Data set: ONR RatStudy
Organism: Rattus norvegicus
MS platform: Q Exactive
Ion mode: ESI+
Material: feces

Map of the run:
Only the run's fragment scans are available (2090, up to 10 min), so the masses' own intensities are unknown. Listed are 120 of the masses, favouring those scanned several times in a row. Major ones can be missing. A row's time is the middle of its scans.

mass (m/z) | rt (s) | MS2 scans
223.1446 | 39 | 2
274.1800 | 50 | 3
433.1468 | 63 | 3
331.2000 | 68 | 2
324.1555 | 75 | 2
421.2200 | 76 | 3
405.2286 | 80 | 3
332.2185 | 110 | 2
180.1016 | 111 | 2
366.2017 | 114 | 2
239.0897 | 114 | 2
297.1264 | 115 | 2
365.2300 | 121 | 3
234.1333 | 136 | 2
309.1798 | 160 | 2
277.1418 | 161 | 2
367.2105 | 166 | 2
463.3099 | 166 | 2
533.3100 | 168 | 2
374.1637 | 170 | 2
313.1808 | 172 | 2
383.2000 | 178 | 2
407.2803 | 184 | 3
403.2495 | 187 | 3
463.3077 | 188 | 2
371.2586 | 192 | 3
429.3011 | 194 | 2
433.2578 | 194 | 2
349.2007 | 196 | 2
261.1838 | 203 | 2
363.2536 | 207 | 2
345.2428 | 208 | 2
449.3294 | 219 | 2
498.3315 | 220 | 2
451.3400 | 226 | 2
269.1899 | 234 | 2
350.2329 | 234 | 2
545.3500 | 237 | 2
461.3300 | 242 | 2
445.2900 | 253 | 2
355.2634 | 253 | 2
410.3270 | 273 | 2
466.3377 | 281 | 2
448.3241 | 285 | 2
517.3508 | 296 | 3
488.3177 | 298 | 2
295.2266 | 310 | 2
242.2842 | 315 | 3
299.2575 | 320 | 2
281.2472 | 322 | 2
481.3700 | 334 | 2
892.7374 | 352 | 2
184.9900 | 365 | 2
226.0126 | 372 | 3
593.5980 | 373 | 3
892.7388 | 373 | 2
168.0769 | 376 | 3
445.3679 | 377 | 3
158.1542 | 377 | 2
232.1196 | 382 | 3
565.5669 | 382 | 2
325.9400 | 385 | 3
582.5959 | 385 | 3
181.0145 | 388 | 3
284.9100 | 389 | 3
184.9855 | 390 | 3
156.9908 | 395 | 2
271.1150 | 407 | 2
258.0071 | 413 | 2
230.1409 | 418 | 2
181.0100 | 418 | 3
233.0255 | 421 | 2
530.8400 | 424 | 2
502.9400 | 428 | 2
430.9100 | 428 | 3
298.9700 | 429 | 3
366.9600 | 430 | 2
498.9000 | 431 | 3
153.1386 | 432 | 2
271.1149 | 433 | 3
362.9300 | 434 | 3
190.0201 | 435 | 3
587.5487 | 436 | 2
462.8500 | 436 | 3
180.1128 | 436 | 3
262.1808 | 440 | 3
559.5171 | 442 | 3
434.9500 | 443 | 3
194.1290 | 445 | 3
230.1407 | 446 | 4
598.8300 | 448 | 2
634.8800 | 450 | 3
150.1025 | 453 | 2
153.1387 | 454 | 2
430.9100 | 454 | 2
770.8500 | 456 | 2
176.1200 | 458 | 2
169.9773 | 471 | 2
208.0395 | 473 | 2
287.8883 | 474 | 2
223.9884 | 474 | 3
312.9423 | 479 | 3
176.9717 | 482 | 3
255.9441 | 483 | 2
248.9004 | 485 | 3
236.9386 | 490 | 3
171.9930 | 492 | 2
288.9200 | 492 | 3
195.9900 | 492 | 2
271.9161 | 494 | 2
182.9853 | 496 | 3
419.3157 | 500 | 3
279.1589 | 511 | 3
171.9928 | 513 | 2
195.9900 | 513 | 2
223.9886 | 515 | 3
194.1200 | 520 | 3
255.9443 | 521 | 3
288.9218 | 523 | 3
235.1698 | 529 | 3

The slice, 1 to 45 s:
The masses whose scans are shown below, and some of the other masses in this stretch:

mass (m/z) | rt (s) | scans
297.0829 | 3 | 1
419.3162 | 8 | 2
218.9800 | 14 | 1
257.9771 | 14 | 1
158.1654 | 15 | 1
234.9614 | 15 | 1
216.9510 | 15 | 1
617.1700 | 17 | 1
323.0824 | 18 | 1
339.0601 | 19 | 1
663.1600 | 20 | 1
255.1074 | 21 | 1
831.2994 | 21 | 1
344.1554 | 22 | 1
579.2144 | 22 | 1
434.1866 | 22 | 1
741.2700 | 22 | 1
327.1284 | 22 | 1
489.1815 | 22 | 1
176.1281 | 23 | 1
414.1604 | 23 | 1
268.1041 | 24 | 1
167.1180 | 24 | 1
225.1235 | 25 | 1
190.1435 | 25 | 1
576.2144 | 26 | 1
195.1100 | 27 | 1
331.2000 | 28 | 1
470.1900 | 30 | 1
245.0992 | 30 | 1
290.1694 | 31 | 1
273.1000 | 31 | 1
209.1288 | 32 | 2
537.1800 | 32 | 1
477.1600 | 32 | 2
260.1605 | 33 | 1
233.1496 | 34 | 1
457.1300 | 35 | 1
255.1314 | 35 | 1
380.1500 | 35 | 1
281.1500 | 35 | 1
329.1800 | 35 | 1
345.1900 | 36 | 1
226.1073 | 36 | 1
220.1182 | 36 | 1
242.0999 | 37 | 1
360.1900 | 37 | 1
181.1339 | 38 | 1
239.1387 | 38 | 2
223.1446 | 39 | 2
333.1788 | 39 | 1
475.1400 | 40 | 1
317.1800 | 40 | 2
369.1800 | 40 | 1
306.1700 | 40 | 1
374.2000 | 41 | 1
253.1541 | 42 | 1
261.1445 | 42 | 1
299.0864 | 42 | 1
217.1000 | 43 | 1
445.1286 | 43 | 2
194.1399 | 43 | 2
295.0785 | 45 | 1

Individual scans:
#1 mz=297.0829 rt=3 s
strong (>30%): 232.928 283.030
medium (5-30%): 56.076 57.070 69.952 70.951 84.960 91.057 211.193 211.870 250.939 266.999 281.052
Likely metal adduct ion. This scan alone may not settle the call.

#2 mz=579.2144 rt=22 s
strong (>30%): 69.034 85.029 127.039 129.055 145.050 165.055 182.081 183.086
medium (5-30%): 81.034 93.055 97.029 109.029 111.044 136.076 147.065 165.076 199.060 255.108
Likely formula C21H38O18 ([M+H]+, ion C21H39O18+).
Annotated peaks:
69.034: C4H5O+
81.034: C5H5O+
85.029: C4H5O2+
93.055: C3H9O3+
97.029: C5H5O2+
109.029: C6H5O2+
111.044: C6H7O2+
127.039: C6H7O3+
129.055: C6H9O3+
145.050: C6H9O4+
147.065: C6H11O4+
165.055: C9H9O3+
165.076: C6H13O5+
183.086: C6H15O6+
199.060: C9H11O5+
255.108: C9H19O8+

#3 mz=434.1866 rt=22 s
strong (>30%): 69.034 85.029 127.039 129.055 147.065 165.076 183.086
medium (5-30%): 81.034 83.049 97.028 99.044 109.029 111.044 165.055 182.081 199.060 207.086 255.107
Likely formula C15H28O13 ([M+NH4]+, ion C15H32NO13+).
Annotated peaks:
69.034: C4H5O+
81.034: C5H5O+
83.049: C5H7O+
85.029: C4H5O2+
97.028: C5H5O2+
99.044: C5H7O2+
109.029: C6H5O2+
111.044: C6H7O2+
127.039: C6H7O3+
129.055: C6H9O3+
147.065: C6H11O4+
165.055: C9H9O3+
165.076: C6H13O5+
182.081: C9H12NO3+
183.086: C6H15O6+
199.060: C9H11O5+
207.086: C8H15O6+
255.107: C9H19O8+ (C6H13NO5 lost)

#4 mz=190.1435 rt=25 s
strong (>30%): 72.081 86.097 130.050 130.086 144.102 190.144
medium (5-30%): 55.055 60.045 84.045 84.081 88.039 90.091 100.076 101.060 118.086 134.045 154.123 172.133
Likely formula C9H19NO3 ([M+H]+, ion C9H20NO3+).
Annotated peaks:
55.055: C4H7+ (C5H13NO3 lost)
60.045: C2H6NO+ (C7H14O2 lost)
72.081: C4H10N+ (C5H10O3 lost)
84.045: C4H6NO+
84.081: C5H10N+ (C4H10O3 lost)
86.097: C5H12N+ (C4H8O3 lost)
88.039: C3H6NO2+ (C6H14O lost)
90.091: C4H12NO+ (C5H8O2 lost)
100.076: C5H10NO+ (C4H10O2 lost)
101.060: C5H9O2+ (C4H11NO lost)
118.086: C5H12NO2+ (C4H8O lost)
130.086: C6H12NO2+ (C3H8O lost)
144.102: C7H14NO2+ (C2H6O lost)
154.123: C9H16NO+ (2 H2O lost)
172.133: C9H18NO2+ (H2O lost)
190.144: precursor

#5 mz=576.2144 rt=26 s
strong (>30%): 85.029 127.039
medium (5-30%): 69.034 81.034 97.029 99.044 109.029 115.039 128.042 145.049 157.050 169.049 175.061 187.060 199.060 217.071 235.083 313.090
Likely formula C21H34O17 ([M+NH4]+, ion C21H38NO17+).
Annotated peaks:
69.034: C4H5O+
81.034: C5H5O+
85.029: C4H5O2+
97.029: C5H5O2+
99.044: C5H7O2+
109.029: C6H5O2+
115.039: C5H7O3+
127.039: C6H7O3+
145.049: C6H9O4+
157.050: C7H9O4+
169.049: C8H9O4+
175.061: C7H11O5+
187.060: C8H11O5+
199.060: C9H11O5+
217.071: C9H13O6+
235.083: C9H15O7+
313.090: C14H17O8+

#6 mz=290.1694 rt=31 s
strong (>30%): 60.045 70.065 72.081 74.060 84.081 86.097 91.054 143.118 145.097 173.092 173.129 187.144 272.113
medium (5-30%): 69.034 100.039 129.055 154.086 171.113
Likely formula C12H23N3O5 ([M+H]+, ion C12H24N3O5+). This scan alone may not settle the call.
Candidates for C12H23N3O5 [M+H]+, with the chance of each:
Gly-Thr-Ile, CCC(C)C(NC(=O)C(NC(=O)CN)C(C)O)C(=O)O (6%)
Ser-Ala-Ile, CCC(C)C(NC(=O)C(C)NC(=O)C(N)CO)C(=O)O (3%)
Gly-Ile-Thr, CCC(C)C(NC(=O)CN)C(=O)NC(C(=O)O)C(C)O (3%)
none of these (88%)
Annotated peaks:
60.045: C2H6NO+
69.034: C4H5O+
70.065: C4H8N+
72.081: C4H10N+
74.060: C3H8NO+
84.081: C5H10N+
86.097: C5H12N+
91.054: C7H7+
100.039: C4H6NO2+ (C8H18N2O3 lost)
129.055: C6H9O3+ (C6H15N3O2 lost)
143.118: C7H15N2O+ (C5H9NO4 lost)
145.097: C6H13N2O2+ (C6H11NO3 lost)
154.086: C8H12NO2+ (C4H12N2O3 lost)
171.113: C8H15N2O2+ (C4H9NO3 lost)
173.092: C7H13N2O3+ (C5H11NO2 lost)
173.129: C8H17N2O2+ (C4H7NO3 lost)
187.144: C9H19N2O2+ (C3H5NO3 lost)

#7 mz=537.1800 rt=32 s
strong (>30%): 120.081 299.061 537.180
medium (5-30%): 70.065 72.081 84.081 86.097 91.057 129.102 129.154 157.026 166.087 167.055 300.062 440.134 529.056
By mass alone: 120.081 C8H10N+, 86.097 C5H12N+, 84.081 C5H10N+, 72.081 C4H10N+, 70.065 C4H8N+. Possible markers: 120.081 (phenylalanine immonium), 86.097 (leucine or isoleucine immonium), 84.081 (lysine or pipecolate immonium). No formula scored well. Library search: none.

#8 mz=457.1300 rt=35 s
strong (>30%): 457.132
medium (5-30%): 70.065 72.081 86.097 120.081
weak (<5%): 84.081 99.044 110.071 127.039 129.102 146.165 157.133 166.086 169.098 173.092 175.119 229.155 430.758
By mass alone: 146.165 C7H20N3+, 120.081 C8H10N+, 86.097 C5H12N+, 84.081 C5H10N+, 72.081 C4H10N+, 70.065 C4H8N+. Possible markers: 120.081 (phenylalanine immonium), 86.097 (leucine or isoleucine immonium), 84.081 (lysine or pipecolate immonium). No formula scored well. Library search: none.

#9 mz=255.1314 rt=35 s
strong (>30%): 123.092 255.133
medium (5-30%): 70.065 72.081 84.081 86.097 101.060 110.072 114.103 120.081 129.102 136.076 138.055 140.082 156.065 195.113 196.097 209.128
Tentatively Ile-Thr, CCC(C)C(N)C(=O)NC(C(=O)O)C(C)O or a related isomer (C10H20N2O4, [M+Na]+). Likely class: Carboxylic acids and derivatives. Another ion of the same compound would help confirm this.
Annotated peaks:
70.065: C4H8N+ (C6H12NNaO4 lost)
72.081: C4H10N+ (C6H10NNaO4 lost)
84.081: C5H10N+ (C5H10NNaO4 lost)
86.097: C5H12N+ (C5H8NNaO4 lost)
101.060: C5H9O2+ (C5H11N2NaO2 lost)
120.081: C8H10N+
123.092: C7H11N2+
129.102: C6H13N2O+ (C4H7NaO3 lost)
136.076: C8H10NO+
138.055: C7H8NO2+
156.065: C7H10NO3+
195.113: C10H15N2O2+
196.097: C10H14NO3+
255.133: precursor

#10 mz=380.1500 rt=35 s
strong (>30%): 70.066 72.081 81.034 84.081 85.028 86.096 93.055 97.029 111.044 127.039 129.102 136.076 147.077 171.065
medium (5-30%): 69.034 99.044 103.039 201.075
By mass alone: 103.039 C4H7O3+, 93.055 C3H9O3+, 86.096 C5H12N+, 85.028 C4H5O2+, 84.081 C5H10N+, 72.081 C4H10N+, 70.066 C4H8N+. Possible markers: 86.096 (leucine or isoleucine immonium), 84.081 (lysine or pipecolate immonium), 70.066 (proline immonium). No formula scored well. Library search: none.

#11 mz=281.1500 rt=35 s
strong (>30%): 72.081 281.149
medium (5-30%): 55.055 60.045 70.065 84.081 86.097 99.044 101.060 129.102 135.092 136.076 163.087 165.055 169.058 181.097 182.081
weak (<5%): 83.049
Tentatively Val-Tyr, CC(C)C(N)C(=O)NC(Cc1ccc(O)cc1)C(=O)O or a related isomer (C14H20N2O4, [M+H]+). Likely class: Carboxylic acids and derivatives.
Annotated peaks:
55.055: C4H7+
60.045: C2H6NO+
70.065: C4H8N+
72.081: C4H10N+
83.049: C5H7O+ (C9H14N2O3 lost)
84.081: C5H10N+ (C9H11NO4 lost)
86.097: C5H12N+ (C9H9NO4 lost)
99.044: C5H7O2+ (C9H14N2O2 lost)
101.060: C5H9O2+ (C9H12N2O2 lost)
129.102: C6H13N2O+ (C8H8O3 lost)
135.092: C8H11N2+ (C6H10O4 lost)
136.076: C8H10NO+ (C6H11NO3 lost)
163.087: C9H11N2O+ (C5H10O3 lost)
165.055: C9H9O3+ (C5H12N2O lost)
181.097: C9H13N2O2+ (C5H8O2 lost)
182.081: C9H12NO3+ (C5H9NO lost)
281.149: precursor

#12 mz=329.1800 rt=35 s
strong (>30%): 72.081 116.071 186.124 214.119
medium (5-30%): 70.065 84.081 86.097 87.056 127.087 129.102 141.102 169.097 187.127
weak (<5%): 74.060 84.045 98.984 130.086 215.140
Tentatively Asn-Val-Pro, CC(C)C(NC(=O)C(N)CC(N)=O)C(=O)N1CCCC1C(=O)O or a related isomer (C14H24N4O5, [M+H]+). Likely class: Carboxylic acids and derivatives.
Annotated peaks:
70.065: C4H8N+
72.081: C4H10N+
74.060: C3H8NO+
84.045: C4H6NO+
84.081: C5H10N+
86.097: C5H12N+
87.056: C3H7N2O+
116.071: C5H10NO2+
127.087: C6H11N2O+
129.102: C6H13N2O+
130.086: C6H12NO2+ (C8H13N3O3 lost)
141.102: C7H13N2O+ (C7H12N2O4 lost)
169.097: C8H13N2O2+ (C6H12N2O3 lost)
186.124: C8H16N3O2+ (C6H9NO3 lost)
214.119: C9H16N3O3+ (C5H9NO2 lost)
215.140: C10H19N2O3+ (C4H6N2O2 lost)

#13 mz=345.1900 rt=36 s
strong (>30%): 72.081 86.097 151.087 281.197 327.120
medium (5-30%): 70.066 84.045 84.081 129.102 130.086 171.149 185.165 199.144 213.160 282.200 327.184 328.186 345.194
By mass alone: 86.097 C5H12N+, 84.081 C5H10N+, 84.045 C4H6NO+, 72.081 C4H10N+, 70.066 C4H8N+. Possible markers: 86.097 (leucine or isoleucine immonium), 84.081 (lysine or pipecolate immonium), 70.066 (proline immonium). No formula scored well. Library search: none.

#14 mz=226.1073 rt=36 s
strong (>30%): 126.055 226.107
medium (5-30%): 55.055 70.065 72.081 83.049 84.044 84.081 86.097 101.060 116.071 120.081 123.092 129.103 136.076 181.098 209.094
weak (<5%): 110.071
Likely formula C11H15NO4 ([M+H]+, ion C11H16NO4+).
Candidates for C11H15NO4 [M+H]+, with the chance of each:
5-(3-hydroxy-2-methyl-4-oxo-1-pyridinyl)pentanoic acid, Cc1c(O)c(=O)ccn1CCCCC(=O)O (9%)
Cc1cc(O)cc(=O)n1CCCCC(=O)O (in silico) (5%)
none of these (86%)
Annotated peaks:
55.055: C4H7+ (C7H9NO4 lost)
70.065: C4H8N+ (C7H8O4 lost)
72.081: C4H10N+ (C7H6O4 lost)
83.049: C5H7O+ (C6H9NO3 lost)
84.044: C4H6NO+ (C7H10O3 lost)
84.081: C5H10N+ (C6H6O4 lost)
86.097: C5H12N+ (C6H4O4 lost)
101.060: C5H9O2+ (C6H7NO2 lost)
116.071: C5H10NO2+ (C6H6O2 lost)
120.081: C8H10N+ (C3H6O4 lost)
126.055: C6H8NO2+ (C5H8O2 lost)
136.076: C8H10NO+ (C3H6O3 lost)
226.107: precursor

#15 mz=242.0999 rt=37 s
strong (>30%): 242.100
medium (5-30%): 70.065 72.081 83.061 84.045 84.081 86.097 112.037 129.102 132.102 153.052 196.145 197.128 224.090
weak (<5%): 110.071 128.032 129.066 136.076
Likely pantothenic acid, CC(C)(CO)C(O)C(=O)NCCC(=O)O (C9H17NO5, [M+Na]+).
Candidates for C9H17NO5 [M+Na]+, with the chance of each:
pantothenic acid, CC(C)(CO)C(O)C(=O)NCCC(=O)O (73%)
none of these (27%)
Annotated peaks:
70.065: C4H8N+ (C5H9NaO5 lost)
72.081: C4H10N+ (C5H7NaO5 lost)
84.045: C4H6NO+ (C5H11NaO4 lost)
84.081: C5H10N+ (C4H7NaO5 lost)
86.097: C5H12N+ (C4H5NaO5 lost)
112.037: C3H7NNaO2+ (C6H10O3 lost)
128.032: C3H7NNaO3+ (C6H10O2 lost)
132.102: C6H14NO2+ (C3H3NaO3 lost)
136.076: C8H10NO+
153.052: C6H10NaO3+ (C3H7NO2 lost)
224.090: C9H15NNaO4+ (H2O lost)
242.100: precursor

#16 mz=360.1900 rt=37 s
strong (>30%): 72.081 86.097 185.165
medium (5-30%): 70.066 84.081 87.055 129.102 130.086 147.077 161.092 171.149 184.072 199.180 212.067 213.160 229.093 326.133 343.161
Tentatively Asn-Asn-Ile, CCC(C)C(NC(=O)C(CC(N)=O)NC(=O)C(N)CC(N)=O)C(=O)O or a related isomer (C14H25N5O6, [M+H]+). Likely class: Polypeptides.
Candidates for C14H25N5O6 [M+H]+, with the chance of each:
Asn-Asn-Ile, CCC(C)C(NC(=O)C(CC(N)=O)NC(=O)C(N)CC(N)=O)C(=O)O (21%)
Asn-Asn-Leu, CC(C)CC(NC(=O)C(CC(N)=O)NC(=O)C(N)CC(N)=O)C(=O)O (6%)
none of these (73%)
Annotated peaks:
70.066: C4H8N+
72.081: C4H10N+
84.081: C5H10N+
86.097: C5H12N+
87.055: C3H7N2O+
129.102: C6H13N2O+
130.086: C6H12NO2+
147.077: C5H11N2O3+
161.092: C6H13N2O3+ (C8H13N3O3 lost)
171.149: C9H19N2O+ (C5H7N3O5 lost)
184.072: C7H10N3O3+ (C7H16N2O3 lost)
185.165: C10H21N2O+ (C4H5N3O5 lost)
199.180: C11H23N2O+ (C3H3N3O5 lost)
212.067: C8H10N3O4+ (C6H16N2O2 lost)
213.160: C11H21N2O2+ (C3H5N3O4 lost)
229.093: C8H13N4O4+ (C6H13NO2 lost)
343.161: C14H23N4O6+ (NH3 lost)

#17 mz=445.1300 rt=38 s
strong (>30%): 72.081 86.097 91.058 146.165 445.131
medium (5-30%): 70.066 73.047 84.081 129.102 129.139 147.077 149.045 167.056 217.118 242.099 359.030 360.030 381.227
Likely metal adduct ion. This scan alone may not settle the call.

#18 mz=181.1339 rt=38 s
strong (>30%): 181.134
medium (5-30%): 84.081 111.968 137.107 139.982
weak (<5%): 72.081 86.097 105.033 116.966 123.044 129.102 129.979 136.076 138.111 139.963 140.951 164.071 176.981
Best ion formula, uncertain: C10H17N2O+. This scan alone may not settle the call.
Annotated peaks:
72.081: C4H10N+ (C6H7NO lost)
84.081: C5H10N+ (C5H7NO lost)
86.097: C5H12N+ (C5H5NO lost)
129.102: C6H13N2O+ (C4H4 lost)
136.076: C8H10NO+ (C2H7N lost)
137.107: C8H13N2+ (C2H4O lost)
181.134: precursor

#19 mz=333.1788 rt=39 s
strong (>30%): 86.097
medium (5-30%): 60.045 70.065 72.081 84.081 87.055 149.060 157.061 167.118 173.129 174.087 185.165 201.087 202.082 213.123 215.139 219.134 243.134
Likely formula C13H24N4O6 ([M+H]+, ion C13H25N4O6+). This scan alone may not settle the call.
Candidates for C13H24N4O6 [M+H]+, with the chance of each:
Ser-Asn-Ile, CCC(C)C(NC(=O)C(CC(N)=O)NC(=O)C(N)CO)C(=O)O (15%)
Ser-Asn-Leu, CC(C)CC(NC(=O)C(CC(N)=O)NC(=O)C(N)CO)C(=O)O (3%)
none of these (82%)
Annotated peaks:
60.045: C2H6NO+
70.065: C4H8N+
72.081: C4H10N+
84.081: C5H10N+
86.097: C5H12N+
87.055: C3H7N2O+
149.060: C9H9O2+
157.061: C6H9N2O3+ (C7H16N2O3 lost)
167.118: C9H15N2O+ (C4H10N2O5 lost)
173.129: C8H17N2O2+ (C5H8N2O4 lost)
174.087: C6H12N3O3+ (C7H13NO3 lost)
185.165: C10H21N2O+ (C3H4N2O5 lost)
201.087: C8H13N2O4+ (C5H12N2O2 lost)
202.082: C7H12N3O4+ (C6H13NO2 lost)
213.123: C10H17N2O3+ (C3H8N2O3 lost)
215.139: C10H19N2O3+ (C3H6N2O3 lost)
219.134: C9H19N2O4+ (C4H6N2O2 lost)
243.134: C11H19N2O4+ (C2H6N2O2 lost)

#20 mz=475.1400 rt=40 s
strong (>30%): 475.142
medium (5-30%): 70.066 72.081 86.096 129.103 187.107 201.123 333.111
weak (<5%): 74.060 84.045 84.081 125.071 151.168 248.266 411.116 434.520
By mass alone: 86.096 C5H12N+, 84.081 C5H10N+, 84.045 C4H6NO+, 74.060 C3H8NO+, 72.081 C4H10N+, 70.066 C4H8N+. Possible markers: 86.096 (leucine or isoleucine immonium), 84.081 (lysine or pipecolate immonium), 84.045 (glutamate or glutamine fragment). No formula scored well. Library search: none.

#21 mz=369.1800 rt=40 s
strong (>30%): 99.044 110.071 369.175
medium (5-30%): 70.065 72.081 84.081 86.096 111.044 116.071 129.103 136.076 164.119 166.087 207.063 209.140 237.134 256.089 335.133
By mass alone: 116.071 C5H10NO2+, 86.096 C5H12N+, 84.081 C5H10N+, 72.081 C4H10N+, 70.065 C4H8N+. Possible markers: 86.096 (leucine or isoleucine immonium), 84.081 (lysine or pipecolate immonium), 70.065 (proline immonium). No formula scored well. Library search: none.

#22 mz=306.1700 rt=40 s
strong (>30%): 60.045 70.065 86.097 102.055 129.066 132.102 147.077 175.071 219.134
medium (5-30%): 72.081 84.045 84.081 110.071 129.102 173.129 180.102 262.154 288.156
By mass alone: 129.066 C5H9N2O2+, 102.055 C4H8NO2+, 86.097 C5H12N+, 84.081 C5H10N+, 84.045 C4H6NO+, 72.081 C4H10N+, 70.065 C4H8N+, 60.045 C2H6NO+. Possible markers: 86.097 (leucine or isoleucine immonium), 84.081 (lysine or pipecolate immonium), 84.045 (glutamate or glutamine fragment). No formula scored well. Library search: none.

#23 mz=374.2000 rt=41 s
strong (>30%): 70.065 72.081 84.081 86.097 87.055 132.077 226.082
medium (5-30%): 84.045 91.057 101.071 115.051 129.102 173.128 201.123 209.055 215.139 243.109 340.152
By mass alone: 101.071 C4H9N2O+, 87.055 C3H7N2O+, 86.097 C5H12N+, 84.081 C5H10N+, 84.045 C4H6NO+, 72.081 C4H10N+, 70.065 C4H8N+. Possible markers: 86.097 (leucine or isoleucine immonium), 84.081 (lysine or pipecolate immonium), 84.045 (glutamate or glutamine fragment). No formula scored well. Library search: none.

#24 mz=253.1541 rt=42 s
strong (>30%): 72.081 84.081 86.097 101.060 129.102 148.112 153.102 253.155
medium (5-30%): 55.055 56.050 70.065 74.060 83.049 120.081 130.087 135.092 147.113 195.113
Likely formula C13H20N2O3 ([M+H]+, ion C13H21N2O3+).
Annotated peaks:
55.055: C4H7+ (C9H14N2O3 lost)
56.050: C3H6N+ (C10H15NO3 lost)
70.065: C4H8N+ (C9H13NO3 lost)
72.081: C4H10N+ (C9H11NO3 lost)
74.060: C3H8NO+ (C10H13NO2 lost)
83.049: C5H7O+ (C8H14N2O2 lost)
84.081: C5H10N+ (C8H11NO3 lost)
86.097: C5H12N+ (C8H9NO3 lost)
101.060: C5H9O2+ (C8H12N2O lost)
120.081: C8H10N+ (C5H11NO3 lost)
129.102: C6H13N2O+ (C7H8O2 lost)
130.087: C6H12NO2+ (C7H9NO lost)
135.092: C8H11N2+ (C5H10O3 lost)
147.113: C6H15N2O2+ (C7H6O lost)
148.112: C10H14N+ (C3H7NO3 lost)
153.102: C8H13N2O+ (C5H8O2 lost)
195.113: C10H15N2O2+ (C3H6O lost)
253.155: precursor

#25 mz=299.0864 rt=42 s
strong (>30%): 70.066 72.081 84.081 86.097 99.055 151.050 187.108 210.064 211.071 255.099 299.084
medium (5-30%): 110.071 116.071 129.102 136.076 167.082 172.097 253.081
Neutral losses: CH2O2 to 253.081. Tentative formulas, best first: C12H15N2O7+ 0.75. If right, neutral C12H14N2O7, [M+H]+. If C12H15N2O7+: fragment formulas: 255.099 C11H15N2O5+, 253.081 C11H13N2O5+, 211.071 C9H11N2O4+, 167.082 C8H11N2O2+, 151.050 C7H7N2O2+, 136.076 C8H10NO+, 116.071 C5H10NO2+, 99.055 C4H7N2O+, 84.081 C5H10N+, 72.081 C4H10N+, 70.066 C4H8N+. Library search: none.

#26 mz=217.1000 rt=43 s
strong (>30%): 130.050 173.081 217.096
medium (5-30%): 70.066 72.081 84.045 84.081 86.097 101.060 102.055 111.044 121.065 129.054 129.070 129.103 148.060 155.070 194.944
By mass alone: 129.070 C10H9+, 102.055 C4H8NO2+, 86.097 C5H12N+, 84.081 C5H10N+, 84.045 C4H6NO+, 72.081 C4H10N+, 70.066 C4H8N+. Possible markers: 86.097 (leucine or isoleucine immonium), 84.081 (lysine or pipecolate immonium), 84.045 (glutamate or glutamine fragment). No formula scored well. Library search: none.

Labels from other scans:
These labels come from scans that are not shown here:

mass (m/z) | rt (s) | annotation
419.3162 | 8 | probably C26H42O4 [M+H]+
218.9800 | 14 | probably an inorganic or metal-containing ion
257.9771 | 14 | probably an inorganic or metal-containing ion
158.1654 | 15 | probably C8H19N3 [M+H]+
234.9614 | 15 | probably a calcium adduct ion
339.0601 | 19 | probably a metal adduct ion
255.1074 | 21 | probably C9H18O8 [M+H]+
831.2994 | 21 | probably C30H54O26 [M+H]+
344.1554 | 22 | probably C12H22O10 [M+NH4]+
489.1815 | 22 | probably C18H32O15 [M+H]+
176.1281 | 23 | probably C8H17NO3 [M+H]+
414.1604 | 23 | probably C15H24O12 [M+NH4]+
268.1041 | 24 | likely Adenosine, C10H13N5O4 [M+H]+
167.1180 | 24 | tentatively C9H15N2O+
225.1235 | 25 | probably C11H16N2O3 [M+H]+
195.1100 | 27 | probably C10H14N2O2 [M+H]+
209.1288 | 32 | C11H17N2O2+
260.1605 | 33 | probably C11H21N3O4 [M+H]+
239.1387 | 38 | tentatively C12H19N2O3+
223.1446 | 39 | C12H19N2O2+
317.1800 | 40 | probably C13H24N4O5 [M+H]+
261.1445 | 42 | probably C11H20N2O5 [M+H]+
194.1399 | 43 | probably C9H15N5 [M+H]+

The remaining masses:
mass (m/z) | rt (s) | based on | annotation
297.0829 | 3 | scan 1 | probably a metal adduct ion
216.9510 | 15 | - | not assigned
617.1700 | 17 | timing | probably [M+K]+ of the molecule that gives 579.2144 (C21H38O18)
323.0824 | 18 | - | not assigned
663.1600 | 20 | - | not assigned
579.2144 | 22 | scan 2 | probably C21H38O18 [M+H]+
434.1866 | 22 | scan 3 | probably C15H28O13 [M+NH4]+
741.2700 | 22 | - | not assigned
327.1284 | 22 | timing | probably [M+H]+ of the molecule that gives 344.1554 (C12H22O10)
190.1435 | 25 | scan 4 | probably C9H19NO3 [M+H]+
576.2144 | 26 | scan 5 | probably C21H34O17 [M+NH4]+
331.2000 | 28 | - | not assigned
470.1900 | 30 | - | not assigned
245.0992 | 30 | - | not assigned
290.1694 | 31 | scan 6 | probably C12H23N3O5 [M+H]+
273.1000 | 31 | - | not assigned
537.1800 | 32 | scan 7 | not assigned
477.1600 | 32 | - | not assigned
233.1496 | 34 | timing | probably [M+H]+ of the molecule that gives 255.1314 (tentatively Ile-Thr or an isomer)
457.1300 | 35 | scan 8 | not assigned
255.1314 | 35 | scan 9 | tentatively Ile-Thr or an isomer, C10H20N2O4 [M+Na]+
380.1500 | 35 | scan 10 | not assigned
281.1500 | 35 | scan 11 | tentatively Val-Tyr or an isomer, C14H20N2O4 [M+H]+
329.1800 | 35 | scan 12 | tentatively Asn-Val-Pro or an isomer, C14H24N4O5 [M+H]+
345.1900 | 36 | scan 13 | not assigned
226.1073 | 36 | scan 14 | probably C11H15NO4 [M+H]+
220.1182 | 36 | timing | probably [M+H]+ of the molecule that gives 242.0999 (likely pantothenic acid)
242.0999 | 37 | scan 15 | likely pantothenic acid, C9H17NO5 [M+Na]+
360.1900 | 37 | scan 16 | tentatively Asn-Asn-Ile or an isomer, C14H25N5O6 [M+H]+
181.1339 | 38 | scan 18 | tentatively C10H17N2O+
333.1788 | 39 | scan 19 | probably C13H24N4O6 [M+H]+
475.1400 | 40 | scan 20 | not assigned
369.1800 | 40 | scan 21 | not assigned
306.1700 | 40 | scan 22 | not assigned
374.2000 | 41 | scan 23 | not assigned
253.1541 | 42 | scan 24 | probably C13H20N2O3 [M+H]+
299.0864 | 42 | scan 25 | not assigned
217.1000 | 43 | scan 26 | not assigned
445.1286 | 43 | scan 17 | probably a metal adduct ion
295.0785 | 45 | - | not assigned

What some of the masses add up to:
- At 22 s, 2 masses probably come from one molecule, C12H22O10: 344.1554 [M+NH4]+ and 327.1284 [M+H]+.
- At 22 s, 2 masses probably come from one molecule, C21H38O18: 579.2144 [M+H]+ and 617.1700 [M+K]+.
- At 35 s, 2 masses probably come from one molecule, tentatively Ile-Thr or an isomer (C10H20N2O4): 255.1314 [M+Na]+ and 233.1496 [M+H]+.
- At 37 s, 2 masses probably come from one molecule, likely pantothenic acid (C9H17NO5): 242.0999 [M+Na]+ and 220.1182 [M+H]+.